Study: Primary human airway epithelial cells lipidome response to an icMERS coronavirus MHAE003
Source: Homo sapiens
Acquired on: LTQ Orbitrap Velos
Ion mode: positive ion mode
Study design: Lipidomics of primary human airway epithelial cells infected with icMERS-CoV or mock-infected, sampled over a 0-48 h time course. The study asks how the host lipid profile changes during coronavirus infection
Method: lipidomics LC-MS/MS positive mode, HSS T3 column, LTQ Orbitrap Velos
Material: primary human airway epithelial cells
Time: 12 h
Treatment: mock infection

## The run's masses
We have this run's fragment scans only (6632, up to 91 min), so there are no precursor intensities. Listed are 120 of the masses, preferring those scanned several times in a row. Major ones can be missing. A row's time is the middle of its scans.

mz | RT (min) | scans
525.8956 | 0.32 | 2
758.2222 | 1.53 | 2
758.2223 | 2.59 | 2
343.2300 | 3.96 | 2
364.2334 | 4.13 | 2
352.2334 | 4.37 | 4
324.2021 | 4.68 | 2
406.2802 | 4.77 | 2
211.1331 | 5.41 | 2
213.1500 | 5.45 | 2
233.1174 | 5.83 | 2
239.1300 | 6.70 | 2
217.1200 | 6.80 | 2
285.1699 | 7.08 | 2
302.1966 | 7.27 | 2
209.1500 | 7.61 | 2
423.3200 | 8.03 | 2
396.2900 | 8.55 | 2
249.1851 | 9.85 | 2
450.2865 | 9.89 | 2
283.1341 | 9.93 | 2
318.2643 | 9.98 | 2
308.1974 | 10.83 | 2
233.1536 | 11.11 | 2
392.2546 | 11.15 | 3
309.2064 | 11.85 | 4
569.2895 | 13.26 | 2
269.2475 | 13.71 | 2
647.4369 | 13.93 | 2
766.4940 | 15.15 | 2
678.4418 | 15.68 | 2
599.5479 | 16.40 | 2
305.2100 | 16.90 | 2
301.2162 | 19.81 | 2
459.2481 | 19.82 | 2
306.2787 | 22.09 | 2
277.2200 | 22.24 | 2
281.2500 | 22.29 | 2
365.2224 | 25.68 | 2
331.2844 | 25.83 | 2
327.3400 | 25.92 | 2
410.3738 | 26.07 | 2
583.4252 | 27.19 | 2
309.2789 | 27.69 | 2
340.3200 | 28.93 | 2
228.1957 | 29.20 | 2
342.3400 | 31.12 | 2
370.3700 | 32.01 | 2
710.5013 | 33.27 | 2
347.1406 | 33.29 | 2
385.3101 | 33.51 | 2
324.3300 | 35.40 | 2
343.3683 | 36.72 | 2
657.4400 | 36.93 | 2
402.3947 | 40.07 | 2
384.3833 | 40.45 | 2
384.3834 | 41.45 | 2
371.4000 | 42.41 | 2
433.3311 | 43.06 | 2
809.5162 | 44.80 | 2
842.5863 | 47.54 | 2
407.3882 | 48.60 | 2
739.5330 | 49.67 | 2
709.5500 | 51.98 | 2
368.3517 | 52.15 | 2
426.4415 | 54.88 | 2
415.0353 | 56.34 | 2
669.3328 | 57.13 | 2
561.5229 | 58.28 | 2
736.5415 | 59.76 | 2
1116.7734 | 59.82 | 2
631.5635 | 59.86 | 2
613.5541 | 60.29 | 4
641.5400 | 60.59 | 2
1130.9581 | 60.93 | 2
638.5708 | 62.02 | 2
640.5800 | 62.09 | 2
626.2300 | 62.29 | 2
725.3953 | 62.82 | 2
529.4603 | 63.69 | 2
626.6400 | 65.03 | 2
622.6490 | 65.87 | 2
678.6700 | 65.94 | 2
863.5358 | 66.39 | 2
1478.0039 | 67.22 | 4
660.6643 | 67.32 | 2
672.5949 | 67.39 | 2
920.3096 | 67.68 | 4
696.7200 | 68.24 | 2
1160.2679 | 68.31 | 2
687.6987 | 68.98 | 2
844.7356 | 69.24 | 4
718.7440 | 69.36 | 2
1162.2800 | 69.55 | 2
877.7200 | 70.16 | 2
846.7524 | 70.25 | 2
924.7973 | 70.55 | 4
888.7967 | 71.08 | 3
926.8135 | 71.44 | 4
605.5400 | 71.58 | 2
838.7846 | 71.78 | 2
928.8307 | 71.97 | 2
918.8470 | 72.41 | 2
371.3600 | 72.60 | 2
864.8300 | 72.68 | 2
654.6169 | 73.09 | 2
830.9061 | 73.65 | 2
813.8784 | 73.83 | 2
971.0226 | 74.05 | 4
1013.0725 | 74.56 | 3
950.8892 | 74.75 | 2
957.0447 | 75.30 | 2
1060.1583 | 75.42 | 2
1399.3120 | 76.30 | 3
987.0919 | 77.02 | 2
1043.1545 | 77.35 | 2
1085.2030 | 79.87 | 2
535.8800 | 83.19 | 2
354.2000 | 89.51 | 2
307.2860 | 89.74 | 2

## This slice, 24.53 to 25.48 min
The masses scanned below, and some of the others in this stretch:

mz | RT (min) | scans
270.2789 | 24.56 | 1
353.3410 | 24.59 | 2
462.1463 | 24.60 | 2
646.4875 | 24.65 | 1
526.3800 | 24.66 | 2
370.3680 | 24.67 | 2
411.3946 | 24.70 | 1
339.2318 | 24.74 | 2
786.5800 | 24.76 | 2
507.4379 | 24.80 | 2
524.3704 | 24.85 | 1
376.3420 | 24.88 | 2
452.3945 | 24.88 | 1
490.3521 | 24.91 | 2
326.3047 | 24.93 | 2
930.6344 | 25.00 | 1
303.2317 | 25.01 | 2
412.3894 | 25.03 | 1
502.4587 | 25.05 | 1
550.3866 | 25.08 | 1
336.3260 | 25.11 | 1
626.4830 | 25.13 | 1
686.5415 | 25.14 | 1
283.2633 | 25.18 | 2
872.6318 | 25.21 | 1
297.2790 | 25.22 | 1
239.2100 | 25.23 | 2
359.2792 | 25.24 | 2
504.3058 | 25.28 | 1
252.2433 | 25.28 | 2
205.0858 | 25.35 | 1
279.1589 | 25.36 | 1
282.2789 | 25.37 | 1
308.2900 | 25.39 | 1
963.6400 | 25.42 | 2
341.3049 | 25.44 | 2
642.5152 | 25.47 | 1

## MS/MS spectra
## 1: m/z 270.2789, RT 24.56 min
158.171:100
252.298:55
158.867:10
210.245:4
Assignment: Best ion formula, uncertain: C17H36NO+. A better scan would help confirm this. Some main peaks are unassigned, so the spectrum may be mixed.

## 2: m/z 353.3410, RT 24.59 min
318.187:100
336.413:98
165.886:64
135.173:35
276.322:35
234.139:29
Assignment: Ion formula C23H45O2+; adduct and structure open. A better scan would help confirm this. Some main peaks are unassigned, so the spectrum may be mixed.

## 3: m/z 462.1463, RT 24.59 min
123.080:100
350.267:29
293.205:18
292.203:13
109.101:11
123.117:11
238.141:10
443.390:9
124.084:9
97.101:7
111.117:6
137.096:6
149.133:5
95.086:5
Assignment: C22H30ClNNaO4S+; most likely C22H30ClNO4S as [M+Na]+. No structure assigned.
Candidates for C22H30ClNO4S [M+Na]+, with the chance of each: Cc1cc(Cl)ccc1S(=O)(=O)NCC1C2CCC(CC2)C1C=CCCCC(=O)O: 0.43 | something else: 0.57
Fragment ions: 293.205: C19H30Cl+ loss of C3NNaO4S | 292.203: C19H27NNa+ loss of C3H3ClO4S | 149.133: C11H17+ | 137.096: C9H13O+ | 123.117: C9H15+ | 123.080: C8H11O+ | 111.117: C8H15+ | 109.101: C8H13+ | 97.101: C7H13+ | 95.086: C7H11+

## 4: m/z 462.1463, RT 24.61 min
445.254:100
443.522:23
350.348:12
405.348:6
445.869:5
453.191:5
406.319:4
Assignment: Best ion formula, uncertain: C22H30ClNNaO4S+. A better scan would help confirm this. Some main peaks are unassigned, so the spectrum may be mixed.

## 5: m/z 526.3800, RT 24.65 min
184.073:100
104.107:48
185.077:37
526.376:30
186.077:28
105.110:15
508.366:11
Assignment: Best ion formula, uncertain: C26H55NO7P+. What was isolated is the M+2 isotope of that ion.

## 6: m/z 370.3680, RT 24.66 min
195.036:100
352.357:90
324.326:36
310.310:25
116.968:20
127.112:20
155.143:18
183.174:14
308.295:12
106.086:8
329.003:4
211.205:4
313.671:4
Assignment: Best ion formula, uncertain: C23H48NO2+.
Fragment ions: 352.357: C23H46NO+ loss of H2O | 324.326: C21H42NO+ loss of C2H6O | 310.310: C20H40NO+ loss of C3H8O | 308.295: C20H38NO+ | 211.205: C14H27O+ loss of C9H21NO | 183.174: C12H23O+ loss of C11H25NO | 155.143: C10H19O+ | 127.112: C8H15O+ | 106.086: C4H12NO2+

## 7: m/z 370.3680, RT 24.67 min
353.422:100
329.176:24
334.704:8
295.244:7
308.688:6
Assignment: Best ion formula, uncertain: C23H48NO2+. A better scan would help confirm this. Some main peaks are unassigned, so the spectrum may be mixed.

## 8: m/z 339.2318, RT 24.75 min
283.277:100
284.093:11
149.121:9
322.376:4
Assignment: Ion formula C23H31O2+; adduct and structure open. A better scan would help confirm this. Some main peaks are unassigned, so the spectrum may be mixed.

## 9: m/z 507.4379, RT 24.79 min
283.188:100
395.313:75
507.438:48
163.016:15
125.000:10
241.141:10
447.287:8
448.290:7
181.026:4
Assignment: Ranked ion formulas (unconfirmed): C30H60NaO4+, score 0.14. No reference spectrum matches.

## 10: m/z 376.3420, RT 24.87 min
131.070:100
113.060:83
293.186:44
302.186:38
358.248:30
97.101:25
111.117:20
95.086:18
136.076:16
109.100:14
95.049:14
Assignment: Best ion formula, uncertain: C21H46NO4+.
Candidates for C21H42O4 [M+NH4]+, with the chance of each: 2-methyl-6-[(2R)-pentadecan-2-yl]oxyoxane-3,5-diol, CCCCCCCCCCCCCC(C)OC1OC(C)C(O)CC1O: 0.49 | something else: 0.51
Fragment ions: 131.070: C6H11O3+ | 113.060: C6H9O2+ | 111.117: C8H15+ | 109.100: C8H13+ | 97.101: C7H13+ | 95.086: C7H11+ | 95.049: C6H7O+

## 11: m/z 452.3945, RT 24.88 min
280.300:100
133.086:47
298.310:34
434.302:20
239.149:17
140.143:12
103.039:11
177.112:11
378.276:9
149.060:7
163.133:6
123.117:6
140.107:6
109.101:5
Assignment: Best ion formula, uncertain: C24H54NO6+.

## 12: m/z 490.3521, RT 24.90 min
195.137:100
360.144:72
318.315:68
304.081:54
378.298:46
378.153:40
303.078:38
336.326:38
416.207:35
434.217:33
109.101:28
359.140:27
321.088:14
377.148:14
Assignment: Low-mass fragments fit 109.101 C8H13+. No formula scored well. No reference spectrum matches.

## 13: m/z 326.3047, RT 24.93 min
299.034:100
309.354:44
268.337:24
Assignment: Ion formula C20H40NO2+; adduct and structure open. Some main peaks are unassigned, so the spectrum may be mixed.

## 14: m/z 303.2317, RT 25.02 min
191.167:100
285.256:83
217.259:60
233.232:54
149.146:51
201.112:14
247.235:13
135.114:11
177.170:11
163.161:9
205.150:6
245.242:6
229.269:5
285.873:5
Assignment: Ion formula C20H31O2+; adduct and structure open. A better scan would help confirm this. Some main peaks are unassigned, so the spectrum may be mixed.

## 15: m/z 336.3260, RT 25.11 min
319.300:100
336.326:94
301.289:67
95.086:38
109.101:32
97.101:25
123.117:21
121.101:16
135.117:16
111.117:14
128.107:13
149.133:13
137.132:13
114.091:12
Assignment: A weak lead: FA 22:2 amide, C22H41NO, [M+H]+.
Fragment ions: 336.326: C22H42NO+ (precursor) | 319.300: C22H39O+ loss of NH3 | 301.289: C22H37+ loss of H2O + NH3 | 149.133: C11H17+ loss of C11H25NO | 137.132: C10H17+ loss of C12H25NO | 135.117: C10H15+ | 128.107: C7H14NO+ | 123.117: C9H15+ | 121.101: C9H13+ | 114.091: C6H12NO+ | 111.117: C8H15+ | 109.101: C8H13+ | 97.101: C7H13+ | 95.086: C7H11+

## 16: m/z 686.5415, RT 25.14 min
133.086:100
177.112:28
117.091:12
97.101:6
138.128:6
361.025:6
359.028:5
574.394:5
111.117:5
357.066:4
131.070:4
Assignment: Best ion formula, uncertain: C35H76NO11+.
Candidates for C35H72O11 [M+NH4]+, with the chance of each: CCCCCCCCCCCCCCCOCCOCCOCCOCCOCCOCCOCCOCCOCCOCCO: 0.40 | something else: 0.60
Fragment ions: 177.112: C8H17O4+ | 133.086: C6H13O3+ | 131.070: C6H11O3+ | 117.091: C6H13O2+ | 111.117: C8H15+ | 97.101: C7H13+

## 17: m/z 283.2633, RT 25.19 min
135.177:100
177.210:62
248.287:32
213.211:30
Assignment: Best ion formula, uncertain: C18H35O2+. Some main peaks are unassigned, so the spectrum may be mixed.

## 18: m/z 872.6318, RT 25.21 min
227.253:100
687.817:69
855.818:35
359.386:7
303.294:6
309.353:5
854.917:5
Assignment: Best ion formula, uncertain: C44H90NO15+. A better scan would help confirm this. Some main peaks are unassigned, so the spectrum may be mixed.

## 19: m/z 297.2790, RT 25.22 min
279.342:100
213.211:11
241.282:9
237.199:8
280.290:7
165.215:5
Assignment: Best ion formula, uncertain: C19H37O2+. A better scan would help confirm this. Some main peaks are unassigned, so the spectrum may be mixed.

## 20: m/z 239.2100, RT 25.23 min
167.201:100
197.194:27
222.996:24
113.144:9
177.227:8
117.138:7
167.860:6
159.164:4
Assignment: Ion formula C14H27N2O+; adduct and structure open. A better scan would help confirm this. Some main peaks are unassigned, so the spectrum may be mixed.

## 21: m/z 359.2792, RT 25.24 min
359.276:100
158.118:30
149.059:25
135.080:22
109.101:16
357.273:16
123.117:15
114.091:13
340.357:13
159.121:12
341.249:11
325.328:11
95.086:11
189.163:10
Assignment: Low-mass fragments fit 123.117 C9H15+, 109.101 C8H13+, 95.086 C7H11+. No formula scored well. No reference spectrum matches.

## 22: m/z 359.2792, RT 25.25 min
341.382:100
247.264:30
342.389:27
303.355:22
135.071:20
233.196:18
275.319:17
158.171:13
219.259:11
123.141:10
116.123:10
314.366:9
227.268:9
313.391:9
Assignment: Best ion formula, uncertain: C20H39O5+. This ion alone may not settle the call. Some main peaks are unassigned, so the spectrum may be mixed.

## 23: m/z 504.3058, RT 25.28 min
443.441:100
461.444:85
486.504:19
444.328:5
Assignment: Ion formula C23H48NNaO7P+; adduct and structure open. A better scan would help confirm this. Some main peaks are unassigned, so the spectrum may be mixed.

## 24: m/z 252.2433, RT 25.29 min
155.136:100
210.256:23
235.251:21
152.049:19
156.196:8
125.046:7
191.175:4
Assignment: Ion formula C15H30N3+; adduct and structure open. A better scan would help confirm this. Some main peaks are unassigned, so the spectrum may be mixed.

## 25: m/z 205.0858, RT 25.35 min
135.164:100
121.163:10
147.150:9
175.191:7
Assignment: Best ion formula, uncertain: C12H13O3+. A better scan would help confirm this. Some main peaks are unassigned, so the spectrum may be mixed.

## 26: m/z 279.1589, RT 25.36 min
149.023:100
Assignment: Tentatively Dibutyl phthalate, CCCCOC(=O)c1ccccc1C(=O)OCCCC or a related isomer (C16H22O4, [M+H]+). Class: Benzene and substituted derivatives.
Fragment ions: 149.023: C8H5O3+ loss of C8H18O

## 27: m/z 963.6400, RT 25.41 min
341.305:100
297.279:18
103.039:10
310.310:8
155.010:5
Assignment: A weak lead: LPE 18:0, C23H48NO7P, [2M+H]+. This ion alone may not settle the call.
Fragment ions: 341.305: C21H41O3+ | 310.310: C20H40NO+ | 297.279: C19H37O2+ | 155.010: C3H8O5P+ | 103.039: C4H7O3+

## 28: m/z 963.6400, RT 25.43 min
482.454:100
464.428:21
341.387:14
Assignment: A weak lead: LPE 18:0, C23H48NO7P, [2M+H]+. This ion alone may not settle the call.
Fragment ions: 482.454: C30H60NO3+ | 341.387: C22H49N2+

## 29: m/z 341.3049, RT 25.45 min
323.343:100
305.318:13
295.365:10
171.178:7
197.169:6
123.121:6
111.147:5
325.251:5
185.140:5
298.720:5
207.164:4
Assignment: Ion formula C21H41O3+; adduct and structure open. A better scan would help confirm this. Some main peaks are unassigned, so the spectrum may be mixed.

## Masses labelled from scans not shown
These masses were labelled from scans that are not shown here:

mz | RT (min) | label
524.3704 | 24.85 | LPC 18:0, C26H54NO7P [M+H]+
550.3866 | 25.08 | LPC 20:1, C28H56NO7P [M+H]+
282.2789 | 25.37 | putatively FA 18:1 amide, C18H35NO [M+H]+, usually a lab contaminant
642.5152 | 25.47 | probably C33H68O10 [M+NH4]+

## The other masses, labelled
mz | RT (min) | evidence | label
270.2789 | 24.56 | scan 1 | tentatively C17H36NO+ (the spectrum may be mixed)
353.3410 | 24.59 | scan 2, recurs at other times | probably C23H45O2+ (the spectrum may be mixed) (perhaps background, or a peak's tail)
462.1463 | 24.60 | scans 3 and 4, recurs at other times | probably C22H30ClNO4S [M+Na]+ (perhaps background, or a peak's tail)
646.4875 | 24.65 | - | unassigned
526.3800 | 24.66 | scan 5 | perhaps an isotope peak of C26H55NO7P+
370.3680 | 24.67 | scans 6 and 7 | tentatively C23H48NO2+
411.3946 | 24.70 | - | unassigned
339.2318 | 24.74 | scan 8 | probably C23H31O2+ (the spectrum may be mixed)
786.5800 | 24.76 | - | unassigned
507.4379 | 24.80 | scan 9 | unassigned
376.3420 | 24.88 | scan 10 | tentatively C21H46NO4+
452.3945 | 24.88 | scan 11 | tentatively C24H54NO6+
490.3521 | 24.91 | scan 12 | unassigned
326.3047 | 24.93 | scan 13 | probably C20H40NO2+ (the spectrum may be mixed)
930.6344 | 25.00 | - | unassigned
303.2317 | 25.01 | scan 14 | probably C20H31O2+ (the spectrum may be mixed)
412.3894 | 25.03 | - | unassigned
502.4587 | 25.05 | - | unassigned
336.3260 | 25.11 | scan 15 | tentatively FA 22:2 amide, C22H41NO [M+H]+, usually a lab contaminant
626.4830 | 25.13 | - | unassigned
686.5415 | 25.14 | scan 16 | tentatively C35H76NO11+
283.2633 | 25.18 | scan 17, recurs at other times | tentatively C18H35O2+ (the spectrum may be mixed) (perhaps background, or a peak's tail)
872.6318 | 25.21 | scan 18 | tentatively C44H90NO15+ (the spectrum may be mixed)
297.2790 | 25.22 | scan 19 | tentatively C19H37O2+ (the spectrum may be mixed)
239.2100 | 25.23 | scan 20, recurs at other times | probably C14H27N2O+ (the spectrum may be mixed) (perhaps background, or a peak's tail)
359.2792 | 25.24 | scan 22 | tentatively C20H39O5+ (the spectrum may be mixed)
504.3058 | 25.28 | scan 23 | probably C23H48NNaO7P+ (the spectrum may be mixed)
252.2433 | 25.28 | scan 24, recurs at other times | probably C15H30N3+ (the spectrum may be mixed) (perhaps background, or a peak's tail)
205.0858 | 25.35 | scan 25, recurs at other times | tentatively C12H13O3+ (the spectrum may be mixed) (perhaps background, or a peak's tail)
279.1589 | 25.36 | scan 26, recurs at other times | tentatively Dibutyl phthalate or an isomer, C16H22O4 [M+H]+, usually a lab contaminant (perhaps background, or a peak's tail)
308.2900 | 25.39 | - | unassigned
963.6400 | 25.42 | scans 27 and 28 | tentatively LPE 18:0, C23H48NO7P [2M+H]+
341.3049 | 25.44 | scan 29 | probably C21H41O3+ (the spectrum may be mixed)